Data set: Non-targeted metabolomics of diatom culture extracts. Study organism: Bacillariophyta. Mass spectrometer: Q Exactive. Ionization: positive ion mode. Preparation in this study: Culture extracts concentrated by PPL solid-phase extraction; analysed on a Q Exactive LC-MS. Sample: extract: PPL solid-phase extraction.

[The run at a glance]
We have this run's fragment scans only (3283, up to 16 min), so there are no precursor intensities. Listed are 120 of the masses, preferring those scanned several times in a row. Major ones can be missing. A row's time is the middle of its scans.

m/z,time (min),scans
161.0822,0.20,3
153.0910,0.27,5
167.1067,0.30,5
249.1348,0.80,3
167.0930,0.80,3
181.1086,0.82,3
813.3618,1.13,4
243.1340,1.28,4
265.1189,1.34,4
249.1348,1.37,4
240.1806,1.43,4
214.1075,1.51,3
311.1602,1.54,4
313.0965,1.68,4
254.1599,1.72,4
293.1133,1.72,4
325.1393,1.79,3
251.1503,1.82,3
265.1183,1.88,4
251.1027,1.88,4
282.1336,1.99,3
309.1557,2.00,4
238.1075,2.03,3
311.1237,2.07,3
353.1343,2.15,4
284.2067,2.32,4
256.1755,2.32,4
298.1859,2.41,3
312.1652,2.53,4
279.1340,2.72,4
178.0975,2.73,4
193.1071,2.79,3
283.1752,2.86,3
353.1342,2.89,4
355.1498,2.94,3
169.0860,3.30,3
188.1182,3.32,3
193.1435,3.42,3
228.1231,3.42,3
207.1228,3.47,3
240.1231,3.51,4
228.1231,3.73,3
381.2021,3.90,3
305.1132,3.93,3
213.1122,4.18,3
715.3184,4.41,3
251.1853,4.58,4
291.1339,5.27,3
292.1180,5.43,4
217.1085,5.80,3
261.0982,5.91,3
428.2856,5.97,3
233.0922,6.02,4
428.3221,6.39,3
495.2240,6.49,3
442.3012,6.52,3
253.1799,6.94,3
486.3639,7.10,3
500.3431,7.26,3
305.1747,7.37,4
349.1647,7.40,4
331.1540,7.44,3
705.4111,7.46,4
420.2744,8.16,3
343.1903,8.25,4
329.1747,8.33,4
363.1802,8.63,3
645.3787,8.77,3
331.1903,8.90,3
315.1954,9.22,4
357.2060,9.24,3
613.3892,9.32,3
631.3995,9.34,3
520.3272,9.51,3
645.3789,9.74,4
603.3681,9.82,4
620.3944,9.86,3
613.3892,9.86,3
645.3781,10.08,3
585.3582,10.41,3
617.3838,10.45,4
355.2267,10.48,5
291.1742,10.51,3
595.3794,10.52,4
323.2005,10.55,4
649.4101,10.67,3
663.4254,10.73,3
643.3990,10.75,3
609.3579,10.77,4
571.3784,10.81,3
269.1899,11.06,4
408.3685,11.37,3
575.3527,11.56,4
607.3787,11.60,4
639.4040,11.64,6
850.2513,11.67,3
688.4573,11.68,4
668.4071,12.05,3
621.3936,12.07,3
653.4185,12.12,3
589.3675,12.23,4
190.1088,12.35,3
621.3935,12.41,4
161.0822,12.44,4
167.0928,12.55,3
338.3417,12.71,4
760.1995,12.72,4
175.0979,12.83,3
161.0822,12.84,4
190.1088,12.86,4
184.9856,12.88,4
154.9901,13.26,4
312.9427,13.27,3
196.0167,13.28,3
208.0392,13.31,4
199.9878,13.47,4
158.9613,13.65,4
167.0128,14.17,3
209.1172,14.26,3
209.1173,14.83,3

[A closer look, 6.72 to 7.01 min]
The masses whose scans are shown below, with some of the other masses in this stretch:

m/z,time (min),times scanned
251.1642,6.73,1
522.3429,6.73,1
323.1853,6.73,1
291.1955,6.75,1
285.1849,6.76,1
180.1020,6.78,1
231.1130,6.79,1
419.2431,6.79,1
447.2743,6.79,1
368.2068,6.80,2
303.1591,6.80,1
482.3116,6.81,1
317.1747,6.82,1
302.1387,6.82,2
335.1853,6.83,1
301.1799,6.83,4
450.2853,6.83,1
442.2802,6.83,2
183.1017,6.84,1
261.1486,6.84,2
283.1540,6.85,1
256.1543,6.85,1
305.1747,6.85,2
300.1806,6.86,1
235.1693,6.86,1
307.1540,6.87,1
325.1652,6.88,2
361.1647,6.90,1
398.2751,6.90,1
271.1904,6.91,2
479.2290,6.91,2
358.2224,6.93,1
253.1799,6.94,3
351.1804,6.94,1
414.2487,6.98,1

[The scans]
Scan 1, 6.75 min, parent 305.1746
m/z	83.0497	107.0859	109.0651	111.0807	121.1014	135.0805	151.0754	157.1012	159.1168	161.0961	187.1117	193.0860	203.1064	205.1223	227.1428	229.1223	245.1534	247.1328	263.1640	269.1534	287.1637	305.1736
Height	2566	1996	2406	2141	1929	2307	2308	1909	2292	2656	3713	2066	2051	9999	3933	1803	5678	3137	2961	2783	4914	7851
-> Assigned product ions: 287.1637 C18H23O3+, 245.1534 C16H21O2+, 227.1428 C16H19O+, 205.1223 C13H17O2+. Composition C18H25O4+; not identified further.

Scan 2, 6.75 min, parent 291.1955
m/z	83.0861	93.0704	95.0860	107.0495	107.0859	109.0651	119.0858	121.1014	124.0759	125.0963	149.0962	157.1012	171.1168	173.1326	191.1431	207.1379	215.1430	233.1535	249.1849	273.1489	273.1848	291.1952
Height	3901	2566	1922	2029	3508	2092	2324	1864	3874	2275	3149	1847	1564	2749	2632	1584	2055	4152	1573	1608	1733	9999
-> Assigned product ions: 233.1535 C15H21O2+, 83.0861 C6H11+. Composition C18H27O3+; not identified further.

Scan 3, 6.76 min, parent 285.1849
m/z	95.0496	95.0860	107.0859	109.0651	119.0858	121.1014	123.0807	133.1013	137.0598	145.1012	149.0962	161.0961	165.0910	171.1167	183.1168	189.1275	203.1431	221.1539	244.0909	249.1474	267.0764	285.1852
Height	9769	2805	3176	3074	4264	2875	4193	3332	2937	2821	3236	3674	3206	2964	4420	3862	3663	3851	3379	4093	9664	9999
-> Fragment formulas: 183.1168 C14H15+, 95.0496 C6H7O+. Composition C19H25O2+; not identified further.

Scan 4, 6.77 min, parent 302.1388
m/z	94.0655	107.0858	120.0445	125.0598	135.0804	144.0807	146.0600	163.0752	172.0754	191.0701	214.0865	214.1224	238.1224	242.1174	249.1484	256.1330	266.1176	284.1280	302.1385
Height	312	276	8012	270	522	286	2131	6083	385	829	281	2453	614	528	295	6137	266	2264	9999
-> Peaks explained: 256.1330 C16H18NO2+, 163.0752 C10H11O2+, 120.0445 C7H6NO+. Likely formula C17H19NO4 ([M+H]+, ion C17H20NO4+).

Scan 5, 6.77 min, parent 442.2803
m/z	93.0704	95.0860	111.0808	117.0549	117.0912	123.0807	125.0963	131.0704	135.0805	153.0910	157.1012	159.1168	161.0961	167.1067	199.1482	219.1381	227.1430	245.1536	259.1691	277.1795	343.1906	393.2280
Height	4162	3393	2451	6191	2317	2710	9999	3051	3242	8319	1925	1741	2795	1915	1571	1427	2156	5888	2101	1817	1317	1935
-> Assigned ions: 153.0910 C9H13O2+, 125.0963 C8H13O+, 117.0549 C5H9O3+. Likely formula C23H36O7 ([M+NH4]+, ion C23H40NO7+).

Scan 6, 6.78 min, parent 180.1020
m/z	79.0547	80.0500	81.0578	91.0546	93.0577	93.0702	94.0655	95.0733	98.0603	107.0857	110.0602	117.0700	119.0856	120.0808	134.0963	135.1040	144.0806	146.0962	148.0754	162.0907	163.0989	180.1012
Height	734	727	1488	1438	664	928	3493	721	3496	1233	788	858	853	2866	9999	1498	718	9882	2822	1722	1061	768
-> Peaks explained: 134.0963 C9H12N+, 120.0808 C8H10N+, 98.0603 C5H8NO+, 94.0655 C6H8N+. Likely formula C10H13NO2 ([M+H]+, ion C10H14NO2+).

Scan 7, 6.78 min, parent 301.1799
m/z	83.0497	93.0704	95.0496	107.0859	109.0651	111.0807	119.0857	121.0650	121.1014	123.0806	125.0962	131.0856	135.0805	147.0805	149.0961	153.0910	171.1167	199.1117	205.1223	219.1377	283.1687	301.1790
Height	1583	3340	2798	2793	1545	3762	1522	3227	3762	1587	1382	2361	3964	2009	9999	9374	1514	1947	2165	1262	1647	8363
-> Composition C19H25O3+; not identified further.

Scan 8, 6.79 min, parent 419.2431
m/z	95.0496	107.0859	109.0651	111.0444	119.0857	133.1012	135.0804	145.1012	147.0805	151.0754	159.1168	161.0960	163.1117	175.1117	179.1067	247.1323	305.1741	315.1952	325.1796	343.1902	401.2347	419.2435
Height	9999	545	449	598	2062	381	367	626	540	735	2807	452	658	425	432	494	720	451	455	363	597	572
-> Fragments: 159.1168 C12H15+, 95.0496 C6H7O+. Composition C24H35O6+; not identified further. Likely class: Prenol lipids.

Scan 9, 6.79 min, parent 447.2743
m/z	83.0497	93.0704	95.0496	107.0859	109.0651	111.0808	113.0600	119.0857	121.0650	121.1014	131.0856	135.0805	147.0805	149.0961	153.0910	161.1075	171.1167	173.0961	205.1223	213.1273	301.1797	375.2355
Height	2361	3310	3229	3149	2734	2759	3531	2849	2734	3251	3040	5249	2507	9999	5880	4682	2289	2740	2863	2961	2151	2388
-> Peaks explained: 153.0910 C9H13O2+, 113.0600 C6H9O2+. Composition C26H39O6+; not identified further.

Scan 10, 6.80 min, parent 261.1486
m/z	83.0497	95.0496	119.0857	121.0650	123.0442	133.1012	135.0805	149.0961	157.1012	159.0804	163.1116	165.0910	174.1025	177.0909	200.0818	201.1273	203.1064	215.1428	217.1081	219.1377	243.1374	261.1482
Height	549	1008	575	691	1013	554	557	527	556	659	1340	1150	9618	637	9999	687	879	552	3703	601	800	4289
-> Peaks explained: 165.0910 C10H13O2+, 163.1116 C11H15O+. Likely formula C16H20O3 ([M+H]+, ion C16H21O3+).

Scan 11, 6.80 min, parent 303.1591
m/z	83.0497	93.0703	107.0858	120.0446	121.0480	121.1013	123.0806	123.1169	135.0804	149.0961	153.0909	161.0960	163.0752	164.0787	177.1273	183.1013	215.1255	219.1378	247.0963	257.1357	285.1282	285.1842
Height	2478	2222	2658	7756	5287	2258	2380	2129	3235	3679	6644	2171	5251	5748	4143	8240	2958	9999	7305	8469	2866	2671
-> Assigned product ions: 247.0963 C14H15O4+, 219.1378 C14H19O2+, 183.1013 C10H15O3+, 153.0909 C9H13O2+. Composition C18H23O4+; not identified further.

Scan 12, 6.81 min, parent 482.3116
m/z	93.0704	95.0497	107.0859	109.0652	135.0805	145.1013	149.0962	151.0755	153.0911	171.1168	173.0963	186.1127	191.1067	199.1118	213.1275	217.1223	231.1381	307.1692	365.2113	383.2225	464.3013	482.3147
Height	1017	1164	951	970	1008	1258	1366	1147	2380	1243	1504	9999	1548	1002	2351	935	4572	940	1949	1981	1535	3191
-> Assigned ions: 231.1381 C15H19O2+, 213.1275 C15H17O+, 186.1127 C9H16NO3+, 153.0911 C9H13O2+. Composition C26H44NO7+; not identified further.

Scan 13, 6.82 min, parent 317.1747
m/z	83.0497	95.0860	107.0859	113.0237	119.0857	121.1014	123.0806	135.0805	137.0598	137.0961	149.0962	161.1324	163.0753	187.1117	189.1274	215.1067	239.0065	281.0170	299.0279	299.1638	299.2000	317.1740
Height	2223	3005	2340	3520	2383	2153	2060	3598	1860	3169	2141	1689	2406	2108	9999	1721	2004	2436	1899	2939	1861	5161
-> Assigned ions: 189.1274 C13H17O+, 113.0237 C5H5O3+. Composition C19H25O4+; not identified further.

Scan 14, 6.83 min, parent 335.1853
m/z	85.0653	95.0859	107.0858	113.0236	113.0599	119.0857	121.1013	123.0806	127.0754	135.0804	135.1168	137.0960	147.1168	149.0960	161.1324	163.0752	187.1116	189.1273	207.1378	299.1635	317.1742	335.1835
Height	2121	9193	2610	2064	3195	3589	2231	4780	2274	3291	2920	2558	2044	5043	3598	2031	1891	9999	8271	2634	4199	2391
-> Fragments: 189.1273 C13H17O+, 95.0859 C7H11+. Composition C19H27O5+; not identified further.

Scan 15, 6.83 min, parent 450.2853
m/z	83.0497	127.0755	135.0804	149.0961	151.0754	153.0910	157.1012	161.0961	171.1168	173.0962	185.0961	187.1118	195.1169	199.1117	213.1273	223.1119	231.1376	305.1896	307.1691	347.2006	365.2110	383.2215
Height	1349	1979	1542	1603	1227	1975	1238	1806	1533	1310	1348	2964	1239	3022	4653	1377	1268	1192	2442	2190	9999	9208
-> Assigned ions: 383.2215 C24H31O4+, 365.2110 C24H29O3+, 213.1273 C15H17O+, 199.1117 C14H15O+. Composition C25H40NO6+; not identified further.

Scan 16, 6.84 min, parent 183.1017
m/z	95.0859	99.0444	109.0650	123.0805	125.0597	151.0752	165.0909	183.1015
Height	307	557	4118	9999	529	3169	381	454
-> Assigned ions: 151.0752 C9H11O2+, 125.0597 C7H9O2+, 109.0650 C7H9O+. Level 3: related to the [M+H]+ ion of 1-(2-hydroxy-4,6-dimethoxyphenyl)-2-methoxyethan-1-one, COCC(=O)c1c(O)cc(OC)cc1OC, with -CO2 (-43.9898 Da). (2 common, 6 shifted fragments) That gives C10H14O3 ([M+H]+). Reads as a carboxyl group missing. Treat the relationship as a lead only.

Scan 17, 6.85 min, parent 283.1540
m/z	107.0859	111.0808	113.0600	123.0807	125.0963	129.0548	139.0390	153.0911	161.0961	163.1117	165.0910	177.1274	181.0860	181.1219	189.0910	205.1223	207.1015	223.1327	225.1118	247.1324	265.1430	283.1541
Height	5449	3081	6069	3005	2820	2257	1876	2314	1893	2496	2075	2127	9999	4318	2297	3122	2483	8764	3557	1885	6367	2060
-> Fragment formulas: 265.1430 C15H21O4+, 223.1327 C13H19O3+, 181.0860 C10H13O3+. Composition C15H23O5+; not identified further.

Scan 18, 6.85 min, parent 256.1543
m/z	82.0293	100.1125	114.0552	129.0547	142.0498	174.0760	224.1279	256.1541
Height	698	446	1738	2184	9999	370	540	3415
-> Peaks explained: 224.1279 C12H18NO3+, 142.0498 C6H8NO3+, 129.0547 C6H9O3+, 114.0552 C5H8NO2+, 100.1125 C6H14N+, 82.0293 C4H4NO+. Composition C13H22NO4+; not identified further.

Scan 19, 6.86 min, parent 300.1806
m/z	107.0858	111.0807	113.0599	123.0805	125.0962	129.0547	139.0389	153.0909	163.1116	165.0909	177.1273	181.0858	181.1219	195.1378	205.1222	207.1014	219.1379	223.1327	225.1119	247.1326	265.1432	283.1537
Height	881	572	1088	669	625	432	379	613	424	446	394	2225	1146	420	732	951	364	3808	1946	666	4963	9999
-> Fragments: 283.1537 C15H23O5+, 265.1432 C15H21O4+, 225.1119 C12H17O4+, 223.1327 C13H19O3+, 181.1219 C11H17O2+, 181.0858 C10H13O3+. Likely formula C15H22O5 ([M+NH4]+, ion C15H26NO5+).

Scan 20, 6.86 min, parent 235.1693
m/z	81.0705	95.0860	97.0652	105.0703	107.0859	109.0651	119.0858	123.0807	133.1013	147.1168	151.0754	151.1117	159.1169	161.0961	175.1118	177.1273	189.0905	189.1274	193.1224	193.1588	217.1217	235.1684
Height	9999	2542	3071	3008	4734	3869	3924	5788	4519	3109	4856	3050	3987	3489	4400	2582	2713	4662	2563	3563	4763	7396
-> Fragments: 151.0754 C9H11O2+, 107.0859 C8H11+, 81.0705 C6H9+. Composition C15H23O2+; not identified further.

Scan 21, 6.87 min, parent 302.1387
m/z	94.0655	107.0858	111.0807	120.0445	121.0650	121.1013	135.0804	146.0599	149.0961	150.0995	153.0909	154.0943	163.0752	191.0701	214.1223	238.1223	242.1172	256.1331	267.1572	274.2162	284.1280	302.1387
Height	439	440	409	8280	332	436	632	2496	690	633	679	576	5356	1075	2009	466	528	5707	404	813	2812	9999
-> Assigned product ions: 256.1331 C16H18NO2+, 120.0445 C7H6NO+. Likely formula C17H19NO4 ([M+H]+, ion C17H20NO4+).

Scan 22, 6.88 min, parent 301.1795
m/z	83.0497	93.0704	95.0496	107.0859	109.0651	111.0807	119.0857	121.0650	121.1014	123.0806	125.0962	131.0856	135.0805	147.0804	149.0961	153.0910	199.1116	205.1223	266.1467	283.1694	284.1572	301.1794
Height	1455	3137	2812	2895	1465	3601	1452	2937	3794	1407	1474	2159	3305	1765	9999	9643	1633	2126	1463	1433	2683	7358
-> Assigned ions: 153.0910 C9H13O2+, 111.0807 C7H11O+, 93.0704 C7H9+. Composition C19H25O3+; not identified further.

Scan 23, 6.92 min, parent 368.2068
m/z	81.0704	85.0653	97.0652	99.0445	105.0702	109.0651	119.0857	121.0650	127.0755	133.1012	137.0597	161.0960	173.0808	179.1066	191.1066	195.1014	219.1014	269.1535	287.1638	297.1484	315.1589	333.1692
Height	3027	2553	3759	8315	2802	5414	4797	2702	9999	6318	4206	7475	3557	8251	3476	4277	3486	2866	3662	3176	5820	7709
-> Fragment formulas: 179.1066 C11H15O2+, 127.0755 C7H11O2+, 99.0445 C5H7O2+. Likely formula C19H26O6 ([M+NH4]+, ion C19H30NO6+).

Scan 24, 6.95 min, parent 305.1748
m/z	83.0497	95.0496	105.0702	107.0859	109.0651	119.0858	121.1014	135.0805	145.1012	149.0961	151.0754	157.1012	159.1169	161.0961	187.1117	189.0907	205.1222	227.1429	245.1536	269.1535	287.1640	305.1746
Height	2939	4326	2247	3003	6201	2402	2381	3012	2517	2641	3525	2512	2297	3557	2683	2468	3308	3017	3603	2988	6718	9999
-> Fragments: 287.1640 C18H23O3+, 109.0651 C7H9O+. Composition C18H25O4+; not identified further.

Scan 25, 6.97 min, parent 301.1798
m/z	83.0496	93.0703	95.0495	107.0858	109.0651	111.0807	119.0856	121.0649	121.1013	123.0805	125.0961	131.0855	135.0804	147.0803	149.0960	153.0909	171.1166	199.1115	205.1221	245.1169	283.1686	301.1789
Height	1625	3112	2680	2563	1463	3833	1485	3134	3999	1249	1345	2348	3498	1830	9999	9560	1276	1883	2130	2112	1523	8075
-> Composition C19H25O3+; not identified further.

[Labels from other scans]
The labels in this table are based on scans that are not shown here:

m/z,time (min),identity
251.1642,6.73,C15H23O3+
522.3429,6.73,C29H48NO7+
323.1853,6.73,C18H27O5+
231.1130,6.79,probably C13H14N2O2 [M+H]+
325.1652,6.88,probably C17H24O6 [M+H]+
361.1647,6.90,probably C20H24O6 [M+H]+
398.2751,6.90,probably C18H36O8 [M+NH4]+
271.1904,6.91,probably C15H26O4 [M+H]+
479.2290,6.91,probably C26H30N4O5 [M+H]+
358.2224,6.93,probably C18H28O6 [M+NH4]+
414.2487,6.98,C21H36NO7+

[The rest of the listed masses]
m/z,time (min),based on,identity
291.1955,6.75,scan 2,C18H27O3+
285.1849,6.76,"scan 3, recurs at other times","C19H25O2+ (perhaps background, or a peak's tail)"
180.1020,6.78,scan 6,probably C10H13NO2 [M+H]+
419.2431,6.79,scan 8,C24H35O6+
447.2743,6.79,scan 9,C26H39O6+
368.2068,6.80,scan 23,probably C19H26O6 [M+NH4]+
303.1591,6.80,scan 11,C18H23O4+
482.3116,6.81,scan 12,C26H44NO7+
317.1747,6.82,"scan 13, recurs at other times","C19H25O4+ (perhaps background, or a peak's tail)"
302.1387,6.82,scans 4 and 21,probably C17H19NO4 [M+H]+
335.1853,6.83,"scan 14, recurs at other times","C19H27O5+ (perhaps background, or a peak's tail)"
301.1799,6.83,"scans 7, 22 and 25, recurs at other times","C19H25O3+ (perhaps background, or a peak's tail)"
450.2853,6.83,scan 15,C25H40NO6+
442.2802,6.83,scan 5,probably C23H36O7 [M+NH4]+
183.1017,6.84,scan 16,probably C10H14O3 [M+H]+
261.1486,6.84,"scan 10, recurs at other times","probably C16H20O3 [M+H]+ (perhaps background, or a peak's tail)"
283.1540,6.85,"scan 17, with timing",probably [M+H]+ of the molecule that gives 300.1806 (C15H22O5)
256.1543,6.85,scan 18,C13H22NO4+
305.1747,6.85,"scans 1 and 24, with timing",probably [M+H-2H2O]+ of the molecule that gives 358.2224 (C18H28O6)
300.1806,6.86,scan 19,probably C15H22O5 [M+NH4]+
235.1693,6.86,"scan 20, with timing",probably [M+H-2H2O]+ of the molecule that gives 271.1904 (C15H26O4)
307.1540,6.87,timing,probably [M+H-H2O]+ of the molecule that gives 325.1652 (C17H24O6)
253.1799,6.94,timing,probably [M+H-H2O]+ of the molecule that gives 271.1904 (C15H26O4)
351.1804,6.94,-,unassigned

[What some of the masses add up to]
- At 6.86 min, 2 masses probably come from one molecule, C15H22O5: 300.1806 [M+NH4]+ and 283.1540 [M+H]+.
- At 6.88 min, 2 masses probably come from one molecule, C17H24O6: 325.1652 [M+H]+ and 307.1540 [M+H-H2O]+.
- At 6.91 min, 3 masses probably come from one molecule, C15H26O4: 271.1904 [M+H]+, 253.1799 [M+H-H2O]+ and 235.1693 [M+H-2H2O]+.
- At 6.93 min, 2 masses probably come from one molecule, C18H28O6: 358.2224 [M+NH4]+ and 305.1747 [M+H-2H2O]+.